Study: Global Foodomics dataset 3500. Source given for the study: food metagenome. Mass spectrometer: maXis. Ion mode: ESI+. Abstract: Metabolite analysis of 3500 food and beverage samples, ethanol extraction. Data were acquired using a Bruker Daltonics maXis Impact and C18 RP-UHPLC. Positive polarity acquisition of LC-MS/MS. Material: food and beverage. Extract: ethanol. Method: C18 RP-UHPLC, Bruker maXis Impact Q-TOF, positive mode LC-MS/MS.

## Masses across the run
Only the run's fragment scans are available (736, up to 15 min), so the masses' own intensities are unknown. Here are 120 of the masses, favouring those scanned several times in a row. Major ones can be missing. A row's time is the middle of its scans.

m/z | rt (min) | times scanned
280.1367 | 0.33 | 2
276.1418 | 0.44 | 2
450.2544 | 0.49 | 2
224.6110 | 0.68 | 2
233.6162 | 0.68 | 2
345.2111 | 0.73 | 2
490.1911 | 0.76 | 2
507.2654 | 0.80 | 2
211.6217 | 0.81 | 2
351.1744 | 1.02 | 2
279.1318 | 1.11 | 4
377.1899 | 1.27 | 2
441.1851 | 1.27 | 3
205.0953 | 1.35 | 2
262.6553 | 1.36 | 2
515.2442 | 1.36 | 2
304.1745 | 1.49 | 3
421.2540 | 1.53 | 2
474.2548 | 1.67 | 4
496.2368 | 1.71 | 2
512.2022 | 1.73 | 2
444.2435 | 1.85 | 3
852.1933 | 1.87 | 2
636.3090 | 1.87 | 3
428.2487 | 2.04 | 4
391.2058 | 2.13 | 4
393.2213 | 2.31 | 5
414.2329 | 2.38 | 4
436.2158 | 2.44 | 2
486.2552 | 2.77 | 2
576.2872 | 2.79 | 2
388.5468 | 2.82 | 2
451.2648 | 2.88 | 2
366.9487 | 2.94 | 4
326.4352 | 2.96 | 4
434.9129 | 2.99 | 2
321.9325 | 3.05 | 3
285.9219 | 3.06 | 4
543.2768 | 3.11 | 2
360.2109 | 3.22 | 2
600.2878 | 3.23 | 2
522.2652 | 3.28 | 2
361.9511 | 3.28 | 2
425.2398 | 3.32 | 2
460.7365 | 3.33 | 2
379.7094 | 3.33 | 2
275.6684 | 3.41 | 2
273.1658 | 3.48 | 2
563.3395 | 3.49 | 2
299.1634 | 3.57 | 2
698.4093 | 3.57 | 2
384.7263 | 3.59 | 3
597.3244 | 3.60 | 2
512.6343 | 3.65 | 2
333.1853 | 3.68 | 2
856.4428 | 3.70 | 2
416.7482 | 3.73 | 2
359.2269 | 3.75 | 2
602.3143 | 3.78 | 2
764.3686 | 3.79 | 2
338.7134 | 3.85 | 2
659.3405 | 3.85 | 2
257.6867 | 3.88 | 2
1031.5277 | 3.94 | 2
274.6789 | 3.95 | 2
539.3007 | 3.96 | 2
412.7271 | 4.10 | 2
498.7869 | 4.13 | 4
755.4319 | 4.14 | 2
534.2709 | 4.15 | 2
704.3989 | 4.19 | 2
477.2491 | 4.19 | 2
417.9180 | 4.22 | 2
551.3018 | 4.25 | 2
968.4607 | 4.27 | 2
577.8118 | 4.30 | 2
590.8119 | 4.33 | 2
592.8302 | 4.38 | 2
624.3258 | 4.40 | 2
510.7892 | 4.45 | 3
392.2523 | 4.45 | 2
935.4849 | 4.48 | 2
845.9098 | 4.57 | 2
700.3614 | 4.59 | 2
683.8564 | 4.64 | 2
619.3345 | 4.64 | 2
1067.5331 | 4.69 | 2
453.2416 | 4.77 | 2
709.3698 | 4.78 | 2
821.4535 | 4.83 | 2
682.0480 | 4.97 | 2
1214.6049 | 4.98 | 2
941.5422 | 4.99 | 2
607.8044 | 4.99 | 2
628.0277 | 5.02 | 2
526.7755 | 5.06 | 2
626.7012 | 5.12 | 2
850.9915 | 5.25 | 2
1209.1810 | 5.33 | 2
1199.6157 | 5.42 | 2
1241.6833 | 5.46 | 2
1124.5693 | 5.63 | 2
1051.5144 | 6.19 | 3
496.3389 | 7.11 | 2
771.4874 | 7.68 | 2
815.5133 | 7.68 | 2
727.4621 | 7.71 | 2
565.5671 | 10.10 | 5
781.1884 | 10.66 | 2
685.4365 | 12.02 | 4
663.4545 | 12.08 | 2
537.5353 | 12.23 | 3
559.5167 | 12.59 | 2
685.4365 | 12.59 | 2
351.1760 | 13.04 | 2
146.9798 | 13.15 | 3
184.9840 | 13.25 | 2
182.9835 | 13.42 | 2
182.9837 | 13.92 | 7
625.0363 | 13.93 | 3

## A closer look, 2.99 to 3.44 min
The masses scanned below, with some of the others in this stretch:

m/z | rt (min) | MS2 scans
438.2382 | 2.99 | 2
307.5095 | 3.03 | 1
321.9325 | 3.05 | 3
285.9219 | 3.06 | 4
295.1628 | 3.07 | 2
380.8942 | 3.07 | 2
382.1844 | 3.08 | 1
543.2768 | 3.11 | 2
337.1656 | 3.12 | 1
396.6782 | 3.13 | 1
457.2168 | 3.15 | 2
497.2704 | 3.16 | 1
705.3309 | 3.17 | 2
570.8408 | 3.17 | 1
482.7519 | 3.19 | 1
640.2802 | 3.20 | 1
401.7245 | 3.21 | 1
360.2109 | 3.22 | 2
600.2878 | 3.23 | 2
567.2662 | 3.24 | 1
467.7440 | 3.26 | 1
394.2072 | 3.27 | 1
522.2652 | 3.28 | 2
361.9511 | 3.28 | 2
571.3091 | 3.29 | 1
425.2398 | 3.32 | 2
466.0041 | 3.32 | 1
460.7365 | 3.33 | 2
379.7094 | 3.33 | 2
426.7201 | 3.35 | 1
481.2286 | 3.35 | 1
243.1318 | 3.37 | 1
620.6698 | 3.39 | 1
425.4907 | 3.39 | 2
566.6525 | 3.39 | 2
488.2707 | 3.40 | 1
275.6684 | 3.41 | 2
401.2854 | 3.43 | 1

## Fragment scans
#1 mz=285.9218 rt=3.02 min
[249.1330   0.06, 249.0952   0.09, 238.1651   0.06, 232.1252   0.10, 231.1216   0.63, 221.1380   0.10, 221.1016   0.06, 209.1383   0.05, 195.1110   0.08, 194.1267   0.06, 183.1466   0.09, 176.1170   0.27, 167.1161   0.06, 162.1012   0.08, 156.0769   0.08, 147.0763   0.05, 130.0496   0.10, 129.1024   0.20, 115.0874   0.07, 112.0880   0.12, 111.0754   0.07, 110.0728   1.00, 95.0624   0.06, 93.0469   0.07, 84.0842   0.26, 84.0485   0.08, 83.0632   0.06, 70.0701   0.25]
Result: No confident formula. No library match.

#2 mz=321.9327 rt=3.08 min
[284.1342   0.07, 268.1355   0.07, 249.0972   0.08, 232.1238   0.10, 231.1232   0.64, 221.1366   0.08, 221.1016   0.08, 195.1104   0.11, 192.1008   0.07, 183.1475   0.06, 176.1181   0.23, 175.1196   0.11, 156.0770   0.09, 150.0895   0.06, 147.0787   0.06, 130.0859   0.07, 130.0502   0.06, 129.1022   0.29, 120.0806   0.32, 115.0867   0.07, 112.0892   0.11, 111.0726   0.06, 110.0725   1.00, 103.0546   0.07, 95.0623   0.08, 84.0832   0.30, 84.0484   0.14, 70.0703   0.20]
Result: By mass alone: 115.0867 C5H11N2O+, 95.0623 C5H7N2+. No confident formula. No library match.

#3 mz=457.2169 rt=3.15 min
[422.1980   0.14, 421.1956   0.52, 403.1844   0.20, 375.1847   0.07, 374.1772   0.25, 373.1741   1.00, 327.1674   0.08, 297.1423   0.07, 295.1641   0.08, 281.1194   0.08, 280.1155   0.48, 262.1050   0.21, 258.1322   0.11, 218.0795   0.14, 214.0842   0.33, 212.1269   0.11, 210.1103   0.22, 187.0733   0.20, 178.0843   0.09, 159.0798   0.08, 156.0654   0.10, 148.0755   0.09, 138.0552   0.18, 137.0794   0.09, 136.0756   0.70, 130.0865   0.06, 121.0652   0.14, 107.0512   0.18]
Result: Precursor loses 2 H2O to 421.1956. Assigned product ions: 421.1956 C21H29N2O7+, 373.1741 C20H25N2O5+, 187.0733 C7H11N2O4+, 138.0552 C7H8NO2+, 136.0756 C8H10NO+, 107.0512 C7H7O+. C21H33N2O9+; most likely C21H32N2O9 as [M+H]+. No structure assigned. Confidence 0.89. Likely class: Carboxylic acids and derivatives.

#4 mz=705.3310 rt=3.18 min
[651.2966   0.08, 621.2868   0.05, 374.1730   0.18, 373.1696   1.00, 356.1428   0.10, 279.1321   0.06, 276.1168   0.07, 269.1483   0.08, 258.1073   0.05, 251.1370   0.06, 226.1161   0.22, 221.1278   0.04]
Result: No confident formula. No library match.

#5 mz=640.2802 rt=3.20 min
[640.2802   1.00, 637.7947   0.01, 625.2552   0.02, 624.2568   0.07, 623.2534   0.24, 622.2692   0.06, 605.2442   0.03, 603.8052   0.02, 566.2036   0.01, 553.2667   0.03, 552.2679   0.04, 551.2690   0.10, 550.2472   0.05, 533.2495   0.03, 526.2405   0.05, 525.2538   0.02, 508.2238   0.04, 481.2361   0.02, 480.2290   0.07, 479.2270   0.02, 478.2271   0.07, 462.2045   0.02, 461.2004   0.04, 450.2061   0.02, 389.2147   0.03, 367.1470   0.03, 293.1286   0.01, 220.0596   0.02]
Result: Precursor loses H2O + NH3 to 605.2442, C6H10O5 to 478.2271. Tentative formulas, best first: C27H46NO16+ 0.72; C39H43ClNO5+ 0.10. Under C27H46NO16+: fragment formulas: 623.2534 C27H43O16+, 551.2690 C25H43O13+, 478.2271 C21H36NO11+. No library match.

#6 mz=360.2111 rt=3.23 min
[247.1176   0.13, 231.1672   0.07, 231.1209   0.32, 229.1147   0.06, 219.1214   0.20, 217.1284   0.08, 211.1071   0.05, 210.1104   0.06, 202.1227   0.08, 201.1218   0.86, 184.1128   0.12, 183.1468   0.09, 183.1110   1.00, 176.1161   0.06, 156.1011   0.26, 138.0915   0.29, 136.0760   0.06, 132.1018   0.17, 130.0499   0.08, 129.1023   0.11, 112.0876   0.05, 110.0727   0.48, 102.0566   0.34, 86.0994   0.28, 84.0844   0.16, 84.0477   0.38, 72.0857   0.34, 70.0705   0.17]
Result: Peaks explained: 231.1209 C11H19O5+, 201.1218 C9H17N2O3+, 183.1110 C9H15N2O2+, 102.0566 C4H8NO2+. Tentatively Glu-Val-Leu, CC(C)CC(NC(=O)C(NC(=O)C(N)CCC(=O)O)C(C)C)C(=O)O or a related isomer (C16H29N3O6, [M+H]+). Confidence 0.51.
Chance of each structure for C16H29N3O6 [M+H]+: 18% Glu-Val-Leu, CC(C)CC(NC(=O)C(NC(=O)C(N)CCC(=O)O)C(C)C)C(=O)O; 11% Glu-Val-Ile, CCC(C)C(NC(=O)C(NC(=O)C(N)CCC(=O)O)C(C)C)C(=O)O; 71% something else

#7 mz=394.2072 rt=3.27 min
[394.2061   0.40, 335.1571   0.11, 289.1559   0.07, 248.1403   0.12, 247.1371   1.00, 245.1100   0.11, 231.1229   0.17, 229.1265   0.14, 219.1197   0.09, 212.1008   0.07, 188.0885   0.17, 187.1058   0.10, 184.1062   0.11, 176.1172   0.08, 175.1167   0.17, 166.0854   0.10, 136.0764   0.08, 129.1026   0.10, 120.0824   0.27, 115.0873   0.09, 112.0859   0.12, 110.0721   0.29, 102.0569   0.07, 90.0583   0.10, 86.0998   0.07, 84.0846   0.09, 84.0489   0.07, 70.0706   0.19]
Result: Peaks explained: 120.0824 C8H10N+, 112.0859 C5H10N3+, 110.0721 C5H8N3+. C18H28N5O5+; most likely C18H27N5O5 as [M+H]+. No structure assigned.

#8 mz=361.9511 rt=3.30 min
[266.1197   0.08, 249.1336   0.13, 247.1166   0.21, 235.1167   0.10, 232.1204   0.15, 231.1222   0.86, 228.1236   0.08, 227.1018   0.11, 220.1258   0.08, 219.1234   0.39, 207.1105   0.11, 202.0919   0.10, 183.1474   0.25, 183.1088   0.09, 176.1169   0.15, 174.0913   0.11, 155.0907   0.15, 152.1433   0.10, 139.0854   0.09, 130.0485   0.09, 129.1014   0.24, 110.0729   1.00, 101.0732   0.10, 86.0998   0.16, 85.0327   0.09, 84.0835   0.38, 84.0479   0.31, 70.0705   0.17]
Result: No confident formula. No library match.

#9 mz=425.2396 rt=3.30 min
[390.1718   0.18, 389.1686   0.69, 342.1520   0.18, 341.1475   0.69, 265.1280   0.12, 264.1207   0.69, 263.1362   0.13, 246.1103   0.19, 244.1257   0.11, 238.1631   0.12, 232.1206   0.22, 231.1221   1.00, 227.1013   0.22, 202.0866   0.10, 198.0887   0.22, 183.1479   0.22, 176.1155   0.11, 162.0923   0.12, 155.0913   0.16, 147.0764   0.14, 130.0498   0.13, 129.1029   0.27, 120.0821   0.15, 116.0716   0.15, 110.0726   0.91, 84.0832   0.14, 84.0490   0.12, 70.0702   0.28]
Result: By mass alone: 116.0716 C5H10NO2+. No confident formula. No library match.

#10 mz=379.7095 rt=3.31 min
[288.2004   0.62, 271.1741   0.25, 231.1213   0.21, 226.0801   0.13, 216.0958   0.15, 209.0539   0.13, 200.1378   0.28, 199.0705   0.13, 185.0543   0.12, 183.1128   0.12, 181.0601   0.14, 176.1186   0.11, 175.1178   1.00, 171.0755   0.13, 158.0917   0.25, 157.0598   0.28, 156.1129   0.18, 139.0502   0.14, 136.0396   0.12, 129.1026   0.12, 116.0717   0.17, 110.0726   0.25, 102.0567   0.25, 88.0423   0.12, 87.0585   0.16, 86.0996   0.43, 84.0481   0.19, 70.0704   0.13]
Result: By mass alone: 116.0717 C5H10NO2+, 102.0567 C4H8NO2+. No confident formula. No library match.

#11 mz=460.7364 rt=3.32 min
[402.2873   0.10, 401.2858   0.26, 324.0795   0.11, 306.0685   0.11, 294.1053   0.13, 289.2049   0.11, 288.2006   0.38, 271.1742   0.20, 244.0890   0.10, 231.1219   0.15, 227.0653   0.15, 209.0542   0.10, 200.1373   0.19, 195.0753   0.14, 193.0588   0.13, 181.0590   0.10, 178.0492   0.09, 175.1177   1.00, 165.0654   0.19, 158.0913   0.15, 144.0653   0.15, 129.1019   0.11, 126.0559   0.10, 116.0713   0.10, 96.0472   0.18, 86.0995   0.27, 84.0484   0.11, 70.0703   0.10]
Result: By mass alone: 116.0713 C5H10NO2+. No confident formula. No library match.

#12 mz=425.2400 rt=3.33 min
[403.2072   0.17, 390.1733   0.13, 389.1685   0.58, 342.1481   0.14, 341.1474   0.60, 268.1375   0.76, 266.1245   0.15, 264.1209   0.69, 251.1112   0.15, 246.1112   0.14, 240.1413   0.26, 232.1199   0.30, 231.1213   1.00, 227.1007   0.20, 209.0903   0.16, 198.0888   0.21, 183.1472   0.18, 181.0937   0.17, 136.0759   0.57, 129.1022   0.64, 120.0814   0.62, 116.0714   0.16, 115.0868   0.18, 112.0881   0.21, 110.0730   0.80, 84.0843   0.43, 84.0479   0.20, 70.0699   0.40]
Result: By mass alone: 116.0714 C5H10NO2+, 115.0868 C5H11N2O+. No confident formula. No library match.

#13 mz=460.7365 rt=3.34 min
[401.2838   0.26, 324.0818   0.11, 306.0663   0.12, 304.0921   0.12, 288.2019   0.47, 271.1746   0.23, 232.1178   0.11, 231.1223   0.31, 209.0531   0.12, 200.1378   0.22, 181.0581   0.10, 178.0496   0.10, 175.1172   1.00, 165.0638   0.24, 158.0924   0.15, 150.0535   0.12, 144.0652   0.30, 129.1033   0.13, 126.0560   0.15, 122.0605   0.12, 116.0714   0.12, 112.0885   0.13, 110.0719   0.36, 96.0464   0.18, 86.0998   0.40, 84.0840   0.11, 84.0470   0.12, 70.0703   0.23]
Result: By mass alone: 116.0714 C5H10NO2+, 96.0464 C5H6NO+. No confident formula. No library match.

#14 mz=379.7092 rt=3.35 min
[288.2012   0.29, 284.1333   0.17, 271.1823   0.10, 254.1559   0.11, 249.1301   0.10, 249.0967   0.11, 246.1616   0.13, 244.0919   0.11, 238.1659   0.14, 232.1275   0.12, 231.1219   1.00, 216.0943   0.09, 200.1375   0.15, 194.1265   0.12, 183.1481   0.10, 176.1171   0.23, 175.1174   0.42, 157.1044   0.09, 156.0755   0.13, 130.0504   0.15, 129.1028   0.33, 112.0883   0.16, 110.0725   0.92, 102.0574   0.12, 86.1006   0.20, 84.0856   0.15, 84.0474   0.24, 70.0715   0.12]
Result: No confident formula. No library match.

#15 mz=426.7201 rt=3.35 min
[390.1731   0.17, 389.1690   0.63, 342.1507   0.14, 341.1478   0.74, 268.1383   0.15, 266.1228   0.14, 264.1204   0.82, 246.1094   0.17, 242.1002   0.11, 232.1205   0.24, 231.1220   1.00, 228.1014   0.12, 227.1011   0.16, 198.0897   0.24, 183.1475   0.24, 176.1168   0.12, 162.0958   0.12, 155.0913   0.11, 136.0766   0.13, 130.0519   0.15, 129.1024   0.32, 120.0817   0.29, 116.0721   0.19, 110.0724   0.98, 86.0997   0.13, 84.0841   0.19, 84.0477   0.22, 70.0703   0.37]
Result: By mass alone: 116.0721 C5H10NO2+. No confident formula. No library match.

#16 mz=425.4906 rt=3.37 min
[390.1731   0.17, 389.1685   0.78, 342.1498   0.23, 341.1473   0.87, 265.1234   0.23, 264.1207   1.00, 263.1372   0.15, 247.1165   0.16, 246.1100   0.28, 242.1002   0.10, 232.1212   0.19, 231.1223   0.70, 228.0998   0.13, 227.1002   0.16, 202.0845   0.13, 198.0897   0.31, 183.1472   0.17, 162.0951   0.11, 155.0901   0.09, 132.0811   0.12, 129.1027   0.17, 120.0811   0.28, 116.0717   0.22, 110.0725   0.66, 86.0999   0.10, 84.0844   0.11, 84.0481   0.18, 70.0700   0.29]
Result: By mass alone: 116.0717 C5H10NO2+. No confident formula. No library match.

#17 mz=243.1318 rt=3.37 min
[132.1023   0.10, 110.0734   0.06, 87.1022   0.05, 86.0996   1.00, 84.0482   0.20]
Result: Ion formula probably C11H19N2O4+. Possibly formed in the source. Some main peaks are unassigned, so the spectrum may be mixed.

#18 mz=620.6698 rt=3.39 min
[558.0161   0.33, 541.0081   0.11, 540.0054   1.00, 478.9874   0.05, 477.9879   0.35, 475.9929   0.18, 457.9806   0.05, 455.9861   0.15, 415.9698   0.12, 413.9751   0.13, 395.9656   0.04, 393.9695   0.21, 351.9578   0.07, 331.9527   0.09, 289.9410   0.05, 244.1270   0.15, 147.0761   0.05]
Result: Reads as inorganic or metal-containing ion. Confidence 0.80.

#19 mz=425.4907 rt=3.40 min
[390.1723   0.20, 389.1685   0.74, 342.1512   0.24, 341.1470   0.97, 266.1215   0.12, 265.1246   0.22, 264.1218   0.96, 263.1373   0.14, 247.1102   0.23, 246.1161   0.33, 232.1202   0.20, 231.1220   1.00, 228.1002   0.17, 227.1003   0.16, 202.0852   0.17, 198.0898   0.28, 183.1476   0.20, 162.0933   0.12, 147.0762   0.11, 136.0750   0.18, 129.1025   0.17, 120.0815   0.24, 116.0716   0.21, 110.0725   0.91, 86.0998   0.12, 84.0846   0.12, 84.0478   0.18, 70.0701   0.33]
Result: By mass alone: 120.0815 C8H10N+, 116.0716 C5H10NO2+. Often a marker: 120.0815 (phenylalanine immonium); isomers are possible. No confident formula. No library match.

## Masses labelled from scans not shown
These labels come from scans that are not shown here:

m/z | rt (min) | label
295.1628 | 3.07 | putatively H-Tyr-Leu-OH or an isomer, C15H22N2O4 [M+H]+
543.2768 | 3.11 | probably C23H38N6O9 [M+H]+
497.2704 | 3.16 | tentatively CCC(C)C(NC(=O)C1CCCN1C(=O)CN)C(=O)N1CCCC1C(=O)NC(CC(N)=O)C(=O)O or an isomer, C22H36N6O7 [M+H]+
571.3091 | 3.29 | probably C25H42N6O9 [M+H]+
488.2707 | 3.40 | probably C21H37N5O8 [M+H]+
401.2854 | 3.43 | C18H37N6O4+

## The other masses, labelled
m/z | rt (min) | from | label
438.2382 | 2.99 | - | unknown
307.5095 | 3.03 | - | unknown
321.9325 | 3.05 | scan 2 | unknown
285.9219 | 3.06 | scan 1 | unknown
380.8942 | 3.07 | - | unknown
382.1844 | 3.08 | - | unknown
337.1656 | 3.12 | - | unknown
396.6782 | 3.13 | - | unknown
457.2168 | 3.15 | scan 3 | probably C21H32N2O9 [M+H]+
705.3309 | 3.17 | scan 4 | unknown
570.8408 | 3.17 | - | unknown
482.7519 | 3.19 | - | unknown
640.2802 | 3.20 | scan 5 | unknown
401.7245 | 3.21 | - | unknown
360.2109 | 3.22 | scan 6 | tentatively Glu-Val-Leu or an isomer, C16H29N3O6 [M+H]+
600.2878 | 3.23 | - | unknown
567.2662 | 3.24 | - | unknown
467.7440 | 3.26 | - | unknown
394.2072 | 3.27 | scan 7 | probably C18H27N5O5 [M+H]+
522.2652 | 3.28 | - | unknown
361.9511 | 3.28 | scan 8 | unknown
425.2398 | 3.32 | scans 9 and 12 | unknown
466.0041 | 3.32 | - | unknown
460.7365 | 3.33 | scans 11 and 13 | unknown
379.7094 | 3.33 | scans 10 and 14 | unknown
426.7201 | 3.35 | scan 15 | unknown
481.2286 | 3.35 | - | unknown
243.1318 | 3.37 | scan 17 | tentatively C11H19N2O4+ (the spectrum may be mixed)
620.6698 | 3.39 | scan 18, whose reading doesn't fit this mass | unknown
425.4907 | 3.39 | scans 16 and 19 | unknown
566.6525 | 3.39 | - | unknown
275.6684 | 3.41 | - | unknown